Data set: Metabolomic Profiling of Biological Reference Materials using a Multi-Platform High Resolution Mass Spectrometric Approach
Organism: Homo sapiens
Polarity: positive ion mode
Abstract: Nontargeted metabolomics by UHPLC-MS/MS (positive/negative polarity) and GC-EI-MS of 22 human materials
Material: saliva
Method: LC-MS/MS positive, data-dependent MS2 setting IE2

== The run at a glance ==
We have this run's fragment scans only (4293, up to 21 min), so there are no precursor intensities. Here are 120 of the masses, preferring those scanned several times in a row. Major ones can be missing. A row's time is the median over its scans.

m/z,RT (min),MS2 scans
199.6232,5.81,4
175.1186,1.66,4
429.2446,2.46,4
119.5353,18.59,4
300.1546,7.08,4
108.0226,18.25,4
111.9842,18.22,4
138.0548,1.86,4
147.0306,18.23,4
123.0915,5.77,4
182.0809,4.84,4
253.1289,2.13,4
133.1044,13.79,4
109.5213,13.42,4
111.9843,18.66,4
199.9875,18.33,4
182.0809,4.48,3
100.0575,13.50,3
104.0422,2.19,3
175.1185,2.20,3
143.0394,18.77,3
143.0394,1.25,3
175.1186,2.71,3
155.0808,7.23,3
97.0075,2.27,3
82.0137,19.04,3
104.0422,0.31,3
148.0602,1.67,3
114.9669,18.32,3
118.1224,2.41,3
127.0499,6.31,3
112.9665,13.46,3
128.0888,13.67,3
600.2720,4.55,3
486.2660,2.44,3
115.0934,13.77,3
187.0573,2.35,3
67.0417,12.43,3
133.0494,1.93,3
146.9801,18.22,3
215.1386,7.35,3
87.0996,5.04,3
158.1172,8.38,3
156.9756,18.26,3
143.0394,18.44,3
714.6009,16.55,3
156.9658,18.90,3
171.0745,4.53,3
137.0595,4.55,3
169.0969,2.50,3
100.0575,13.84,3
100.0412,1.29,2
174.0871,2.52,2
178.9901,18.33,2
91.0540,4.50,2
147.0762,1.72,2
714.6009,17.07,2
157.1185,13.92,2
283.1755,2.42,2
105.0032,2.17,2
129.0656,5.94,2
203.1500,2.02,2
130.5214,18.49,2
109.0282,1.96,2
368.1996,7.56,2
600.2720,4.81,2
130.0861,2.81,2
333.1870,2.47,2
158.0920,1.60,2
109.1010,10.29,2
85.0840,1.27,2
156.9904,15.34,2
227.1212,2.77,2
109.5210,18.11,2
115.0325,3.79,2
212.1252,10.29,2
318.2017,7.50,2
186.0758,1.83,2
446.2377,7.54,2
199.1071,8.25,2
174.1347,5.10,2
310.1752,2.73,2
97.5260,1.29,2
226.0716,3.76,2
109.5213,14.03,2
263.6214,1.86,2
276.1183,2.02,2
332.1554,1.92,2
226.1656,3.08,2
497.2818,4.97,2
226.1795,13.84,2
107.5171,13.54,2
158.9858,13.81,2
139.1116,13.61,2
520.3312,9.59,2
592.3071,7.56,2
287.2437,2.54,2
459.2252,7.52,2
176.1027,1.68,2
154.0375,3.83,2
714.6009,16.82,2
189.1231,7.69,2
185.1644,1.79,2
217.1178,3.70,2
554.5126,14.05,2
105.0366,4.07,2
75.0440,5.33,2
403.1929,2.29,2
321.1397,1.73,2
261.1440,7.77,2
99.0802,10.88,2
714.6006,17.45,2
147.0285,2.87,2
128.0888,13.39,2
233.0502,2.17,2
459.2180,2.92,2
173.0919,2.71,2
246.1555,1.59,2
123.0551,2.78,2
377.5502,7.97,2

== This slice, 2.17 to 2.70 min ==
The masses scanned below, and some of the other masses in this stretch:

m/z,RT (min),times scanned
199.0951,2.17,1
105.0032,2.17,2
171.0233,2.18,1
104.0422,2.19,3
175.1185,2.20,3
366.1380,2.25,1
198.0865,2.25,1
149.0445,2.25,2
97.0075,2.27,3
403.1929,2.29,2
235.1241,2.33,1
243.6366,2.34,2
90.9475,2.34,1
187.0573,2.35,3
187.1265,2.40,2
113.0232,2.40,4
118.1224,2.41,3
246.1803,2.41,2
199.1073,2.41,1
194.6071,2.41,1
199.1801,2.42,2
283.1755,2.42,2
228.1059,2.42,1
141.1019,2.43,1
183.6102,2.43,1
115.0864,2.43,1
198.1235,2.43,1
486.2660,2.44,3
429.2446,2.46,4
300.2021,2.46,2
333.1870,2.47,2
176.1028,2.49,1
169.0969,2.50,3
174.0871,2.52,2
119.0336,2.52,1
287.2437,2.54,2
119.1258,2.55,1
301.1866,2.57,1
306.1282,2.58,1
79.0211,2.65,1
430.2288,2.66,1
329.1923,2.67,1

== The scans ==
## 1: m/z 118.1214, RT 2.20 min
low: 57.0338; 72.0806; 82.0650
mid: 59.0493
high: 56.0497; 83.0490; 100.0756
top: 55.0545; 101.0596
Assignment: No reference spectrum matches. No confident formula. Low-mass fragments fit 59.0493 C3H7O+.

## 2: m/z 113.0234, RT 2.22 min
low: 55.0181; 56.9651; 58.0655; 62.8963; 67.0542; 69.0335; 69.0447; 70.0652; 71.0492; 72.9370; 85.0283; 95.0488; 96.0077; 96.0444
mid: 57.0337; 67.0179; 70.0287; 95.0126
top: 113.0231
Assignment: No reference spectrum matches. No confident formula. Mass differences fit H2O to 95.0126, CO to 85.0283, CO2 to 69.0335, CH2O2 to 67.0179. Low-mass fragments fit 95.0126 C5H3O2+, 85.0283 C4H5O2+, 69.0335 C4H5O+, 67.0179 C4H3O+, 57.0337 C3H5O+, 55.0181 C3H3O+.

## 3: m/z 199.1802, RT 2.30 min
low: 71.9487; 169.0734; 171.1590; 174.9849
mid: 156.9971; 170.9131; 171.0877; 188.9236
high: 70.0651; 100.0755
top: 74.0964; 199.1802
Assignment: Best ion formula, uncertain: C11H23N2O+. A better scan would help confirm this.
Fragment ions:
199.1802 C11H23N2O+ precursor
100.0755 C5H10NO+ loss of C6H13N
74.0964 C4H12N+
70.0651 C4H8N+

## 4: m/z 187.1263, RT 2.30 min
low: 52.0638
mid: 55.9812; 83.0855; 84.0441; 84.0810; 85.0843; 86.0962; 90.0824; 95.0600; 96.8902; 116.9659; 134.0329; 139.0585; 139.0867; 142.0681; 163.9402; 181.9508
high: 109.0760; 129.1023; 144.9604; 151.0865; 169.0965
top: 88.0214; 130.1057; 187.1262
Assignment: Best ion formula, uncertain: C8H16N3O2+. The selected precursor is its M+1 isotope peak.

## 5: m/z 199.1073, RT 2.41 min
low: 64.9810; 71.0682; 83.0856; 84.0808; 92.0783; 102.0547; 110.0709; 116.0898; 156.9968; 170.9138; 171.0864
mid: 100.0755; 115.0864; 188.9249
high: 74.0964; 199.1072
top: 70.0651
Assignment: C9H15N2O3+; most likely C9H14N2O3 as [M+H]+. No structure assigned.
Structure candidates for C9H14N2O3 [M+H]+, most likely first:
O=C(NC1(C(=O)O)CC1)C1CCCN1: 0.12
CC=C(NC(=O)C1CCCN1)C(=O)O (in silico): 0.04
N-(2-oxooxolan-3-yl)pyrrolidine-2-carboxamide, O=C(NC1CCOC1=O)C1CCCN1: 0.03
O=C(O)C1CCN1C(=O)C1CCCN1 (in silico): 0.03
none of these: 0.78
Fragment ions:
199.1072 C9H15N2O3+ precursor
115.0864 C5H11N2O+ loss of C4H4O2
100.0755 C5H10NO+ loss of C4H5NO2
74.0964 C4H12N+
70.0651 C4H8N+

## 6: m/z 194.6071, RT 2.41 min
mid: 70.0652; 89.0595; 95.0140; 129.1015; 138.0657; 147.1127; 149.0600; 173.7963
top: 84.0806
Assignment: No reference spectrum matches. No confident formula.

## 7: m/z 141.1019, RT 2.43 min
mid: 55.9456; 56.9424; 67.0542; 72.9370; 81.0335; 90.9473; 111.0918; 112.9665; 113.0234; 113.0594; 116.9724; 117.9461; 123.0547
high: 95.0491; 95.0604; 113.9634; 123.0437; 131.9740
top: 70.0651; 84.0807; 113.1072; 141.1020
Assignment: The ion is C7H13N2O+.
Structure candidates for C7H12N2O [M+H]+, most likely first:
2,3,6,7,8,8a-hexahydro-1H-pyrrolo[1,2-a]pyrazin-4-one, O=C1CNCC2CCCN12: 0.08
1,4-diazabicyclo[3.2.2]nonan-3-one, O=C1CN2CCC(CC2)N1: 0.03
none of these: 0.89
Fragment ions:
141.1020 C7H13N2O+ precursor
113.1072 C6H13N2+ loss of CO
111.0918 C6H11N2+ loss of CH2O
95.0604 C5H7N2+ loss of C2H6O
95.0491 C6H7O+ loss of CH6N2
84.0807 C5H10N+ loss of C2H3NO
81.0335 C5H5O+ loss of C2H8N2
70.0651 C4H8N+ loss of C3H5NO
67.0542 C5H7+ loss of C2H6N2O

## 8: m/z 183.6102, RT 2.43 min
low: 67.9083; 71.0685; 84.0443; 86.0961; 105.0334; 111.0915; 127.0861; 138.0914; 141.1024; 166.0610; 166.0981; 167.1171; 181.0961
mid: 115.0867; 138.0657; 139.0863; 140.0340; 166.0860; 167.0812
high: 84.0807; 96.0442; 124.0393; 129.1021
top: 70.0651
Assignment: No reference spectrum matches. No confident formula.

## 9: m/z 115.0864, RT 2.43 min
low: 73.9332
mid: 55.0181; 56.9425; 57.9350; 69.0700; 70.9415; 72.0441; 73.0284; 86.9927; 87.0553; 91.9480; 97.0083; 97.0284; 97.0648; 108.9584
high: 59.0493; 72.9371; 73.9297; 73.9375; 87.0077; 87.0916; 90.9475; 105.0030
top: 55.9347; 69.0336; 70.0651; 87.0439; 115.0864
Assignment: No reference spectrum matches. No confident formula. Mass differences fit CO to 87.0916, C2H4 to 87.0553, CH3NO to 70.0651. Low-mass fragments fit 87.0916 C4H11N2+, 87.0553 C3H7N2O+, 72.0441 C3H6NO+, 70.0651 C4H8N+, 69.0700 C5H9+, 69.0336 C4H5O+, 59.0493 C3H7O+, 55.0181 C3H3O+. Commonly read as 70.0651 (proline immonium), though other structures fit.

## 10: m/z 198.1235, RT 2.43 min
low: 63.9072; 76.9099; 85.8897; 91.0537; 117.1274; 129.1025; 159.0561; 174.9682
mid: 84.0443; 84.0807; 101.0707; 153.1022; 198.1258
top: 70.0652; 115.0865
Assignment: C9H16N3O2+; most likely C9H15N3O2 as [M+H]+. No structure assigned.
Structure candidates for C9H15N3O2 [M+H]+, most likely first:
N-(5-oxopyrrolidin-3-yl)pyrrolidine-2-carboxamide, O=C1CC(NC(=O)C2CCCN2)CN1: 0.12
none of these: 0.88
Fragment ions:
198.1258 C9H16N3O2+ precursor
153.1022 C8H13N2O+ loss of CH3NO
115.0865 C5H11N2O+ loss of C4H5NO
101.0707 C4H9N2O+ loss of C5H7NO
84.0807 C5H10N+
84.0443 C4H6NO+
70.0652 C4H8N+

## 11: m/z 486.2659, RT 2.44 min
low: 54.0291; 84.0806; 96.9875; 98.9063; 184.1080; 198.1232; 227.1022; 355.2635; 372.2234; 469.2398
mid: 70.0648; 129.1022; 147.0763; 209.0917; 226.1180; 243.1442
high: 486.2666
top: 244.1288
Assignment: C20H36N7O7+; most likely C20H35N7O7 as [M+H]+. No structure assigned. Class: Polypeptides.
Structure candidates for C20H35N7O7 [M+H]+, most likely first:
NCCCCC(NC(=O)C(N)CC(N)=O)C(=O)N1CCCC1C(=O)NC(CCC(N)=O)C(=O)O (in silico): 0.21
none of these: 0.79
Fragment ions:
486.2666 C20H36N7O7+ precursor
244.1288 C10H18N3O4+
243.1442 C10H19N4O3+
226.1180 C10H16N3O3+
209.0917 C10H13N2O3+
147.0763 C5H11N2O3+
129.1022 C6H13N2O+
70.0648 C4H8N+

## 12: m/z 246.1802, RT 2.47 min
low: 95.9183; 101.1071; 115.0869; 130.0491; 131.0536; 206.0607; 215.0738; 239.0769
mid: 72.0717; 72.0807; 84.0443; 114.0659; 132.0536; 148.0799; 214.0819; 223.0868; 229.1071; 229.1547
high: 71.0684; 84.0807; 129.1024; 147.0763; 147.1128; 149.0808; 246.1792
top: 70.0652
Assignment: C11H24N3O3+; most likely C11H23N3O3 as [M+H]+. No structure assigned.
Fragment ions:
246.1792 C11H24N3O3+ precursor
229.1547 C11H21N2O3+ loss of NH3
147.1128 C6H15N2O2+ loss of C5H9NO
147.0763 C5H11N2O3+ loss of C6H13N
129.1024 C6H13N2O+
115.0869 C5H11N2O+
114.0659 C4H8N3O+
101.1071 C5H13N2+
84.0807 C5H10N+
84.0443 C4H6NO+
72.0807 C4H10N+
70.0652 C4H8N+

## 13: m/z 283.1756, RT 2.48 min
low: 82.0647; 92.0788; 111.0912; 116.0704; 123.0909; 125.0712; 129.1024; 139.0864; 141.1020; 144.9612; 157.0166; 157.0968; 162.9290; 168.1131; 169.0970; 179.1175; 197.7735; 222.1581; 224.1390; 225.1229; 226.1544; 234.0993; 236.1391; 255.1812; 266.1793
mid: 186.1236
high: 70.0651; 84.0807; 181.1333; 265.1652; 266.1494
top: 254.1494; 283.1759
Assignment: The ion is C13H23N4O3+. Class: Carboxylic acids and derivatives.
Structure candidates for C13H22N4O3 [M+H]+, most likely first:
NCCCCC1NC(=O)C2CCCN2C(=O)CNC1=O (in silico): 0.08
NCCCCC1NC(=O)CNC(=O)C2CCCN2C1=O (in silico): 0.03
none of these: 0.89
Fragment ions:
283.1759 C13H23N4O3+ precursor
266.1494 C13H20N3O3+ loss of NH3
265.1652 C13H21N4O2+ loss of H2O
254.1494 C12H20N3O3+ loss of CH3N
236.1391 C12H18N3O2+ loss of CH5NO
224.1390 C11H18N3O2+ loss of C2H5NO
186.1236 C8H16N3O2+ loss of C5H7NO
181.1333 C10H17N2O+
169.0970 C8H13N2O2+
168.1131 C8H14N3O+
129.1024 C6H13N2O+
84.0807 C5H10N+
70.0651 C4H8N+

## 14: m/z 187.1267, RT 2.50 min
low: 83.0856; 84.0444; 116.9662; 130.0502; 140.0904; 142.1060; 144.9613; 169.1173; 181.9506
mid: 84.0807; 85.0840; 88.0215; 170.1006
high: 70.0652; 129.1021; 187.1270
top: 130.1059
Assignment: The ion is C8H16N3O2+. The selected precursor is its M+1 isotope peak.

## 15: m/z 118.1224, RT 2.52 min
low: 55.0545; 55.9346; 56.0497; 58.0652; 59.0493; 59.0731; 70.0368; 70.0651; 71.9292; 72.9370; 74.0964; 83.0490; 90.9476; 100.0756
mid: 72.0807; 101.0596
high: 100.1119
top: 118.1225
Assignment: C6H16NO+; most likely C6H15NO as [M+H]+. No structure assigned.
Structure candidates for C6H15NO [M+H]+, most likely first:
N,N-Diethylethanolamine, CCN(CC)CCO: 0.36
3-(ethylamino)butan-2-ol, CCNC(C)C(C)O: 0.07
none of these: 0.57
Fragment ions:
118.1225 C6H16NO+ precursor
100.1119 C6H14N+ loss of H2O
74.0964 C4H12N+ loss of C2H4O
72.0807 C4H10N+ loss of C2H6O
58.0652 C3H8N+ loss of C3H8O
56.0497 C3H6N+
55.0545 C4H7+

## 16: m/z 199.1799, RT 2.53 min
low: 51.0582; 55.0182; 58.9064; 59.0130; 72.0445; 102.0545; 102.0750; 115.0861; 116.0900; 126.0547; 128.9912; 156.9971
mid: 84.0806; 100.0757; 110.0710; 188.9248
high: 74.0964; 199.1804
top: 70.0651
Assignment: Best ion formula, uncertain: C11H23N2O+.
Fragment ions:
199.1804 C11H23N2O+ precursor
100.0757 C5H10NO+ loss of C6H13N
84.0806 C5H10N+
74.0964 C4H12N+
70.0651 C4H8N+

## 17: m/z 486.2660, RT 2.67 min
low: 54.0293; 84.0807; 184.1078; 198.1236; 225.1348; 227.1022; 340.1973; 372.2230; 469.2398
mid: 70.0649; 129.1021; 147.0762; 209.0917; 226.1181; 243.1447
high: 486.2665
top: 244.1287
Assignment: The ion is C20H36N7O7+.
Fragment ions:
486.2665 C20H36N7O7+ precursor
244.1287 C10H18N3O4+
243.1447 C10H19N4O3+
226.1181 C10H16N3O3+
209.0917 C10H13N2O3+
147.0762 C5H11N2O3+
129.1021 C6H13N2O+
70.0649 C4H8N+

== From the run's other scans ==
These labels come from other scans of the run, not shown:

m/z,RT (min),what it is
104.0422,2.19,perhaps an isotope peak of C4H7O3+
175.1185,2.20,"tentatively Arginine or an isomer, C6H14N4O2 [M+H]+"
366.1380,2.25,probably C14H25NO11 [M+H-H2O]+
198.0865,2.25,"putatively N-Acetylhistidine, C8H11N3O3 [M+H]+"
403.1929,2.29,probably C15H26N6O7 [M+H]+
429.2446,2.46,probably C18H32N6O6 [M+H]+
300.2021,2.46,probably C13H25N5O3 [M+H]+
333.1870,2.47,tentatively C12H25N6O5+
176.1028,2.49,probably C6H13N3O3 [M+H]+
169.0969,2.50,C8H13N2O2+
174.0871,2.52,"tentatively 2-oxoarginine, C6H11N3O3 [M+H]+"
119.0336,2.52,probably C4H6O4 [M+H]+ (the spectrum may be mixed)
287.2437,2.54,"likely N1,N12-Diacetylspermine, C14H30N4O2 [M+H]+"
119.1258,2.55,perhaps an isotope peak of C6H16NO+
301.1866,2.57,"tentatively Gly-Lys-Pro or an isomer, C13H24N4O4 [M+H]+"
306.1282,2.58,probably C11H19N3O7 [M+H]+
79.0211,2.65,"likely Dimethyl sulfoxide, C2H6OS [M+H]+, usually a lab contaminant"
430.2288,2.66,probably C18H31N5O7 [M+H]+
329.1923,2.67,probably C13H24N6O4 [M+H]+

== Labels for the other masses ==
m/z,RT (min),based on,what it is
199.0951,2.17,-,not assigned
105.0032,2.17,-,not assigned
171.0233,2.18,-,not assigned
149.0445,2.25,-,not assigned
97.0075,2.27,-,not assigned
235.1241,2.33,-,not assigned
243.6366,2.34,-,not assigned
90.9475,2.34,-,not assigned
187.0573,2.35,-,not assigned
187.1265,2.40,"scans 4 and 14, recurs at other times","perhaps an isotope peak of C8H16N3O2+ (perhaps background, or a peak's tail)"
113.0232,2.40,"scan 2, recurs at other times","not assigned (perhaps background, or a peak's tail)"
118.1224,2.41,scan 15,probably C6H15NO [M+H]+
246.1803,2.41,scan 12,probably C11H23N3O3 [M+H]+
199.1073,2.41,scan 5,probably C9H14N2O3 [M+H]+
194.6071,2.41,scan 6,not assigned
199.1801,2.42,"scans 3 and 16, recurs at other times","tentatively C11H23N2O+ (perhaps background, or a peak's tail)"
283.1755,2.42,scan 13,C13H23N4O3+
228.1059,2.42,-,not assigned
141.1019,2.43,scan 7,C7H13N2O+
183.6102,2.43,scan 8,not assigned
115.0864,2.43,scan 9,not assigned
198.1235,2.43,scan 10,probably C9H15N3O2 [M+H]+
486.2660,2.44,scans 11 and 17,probably C20H35N7O7 [M+H]+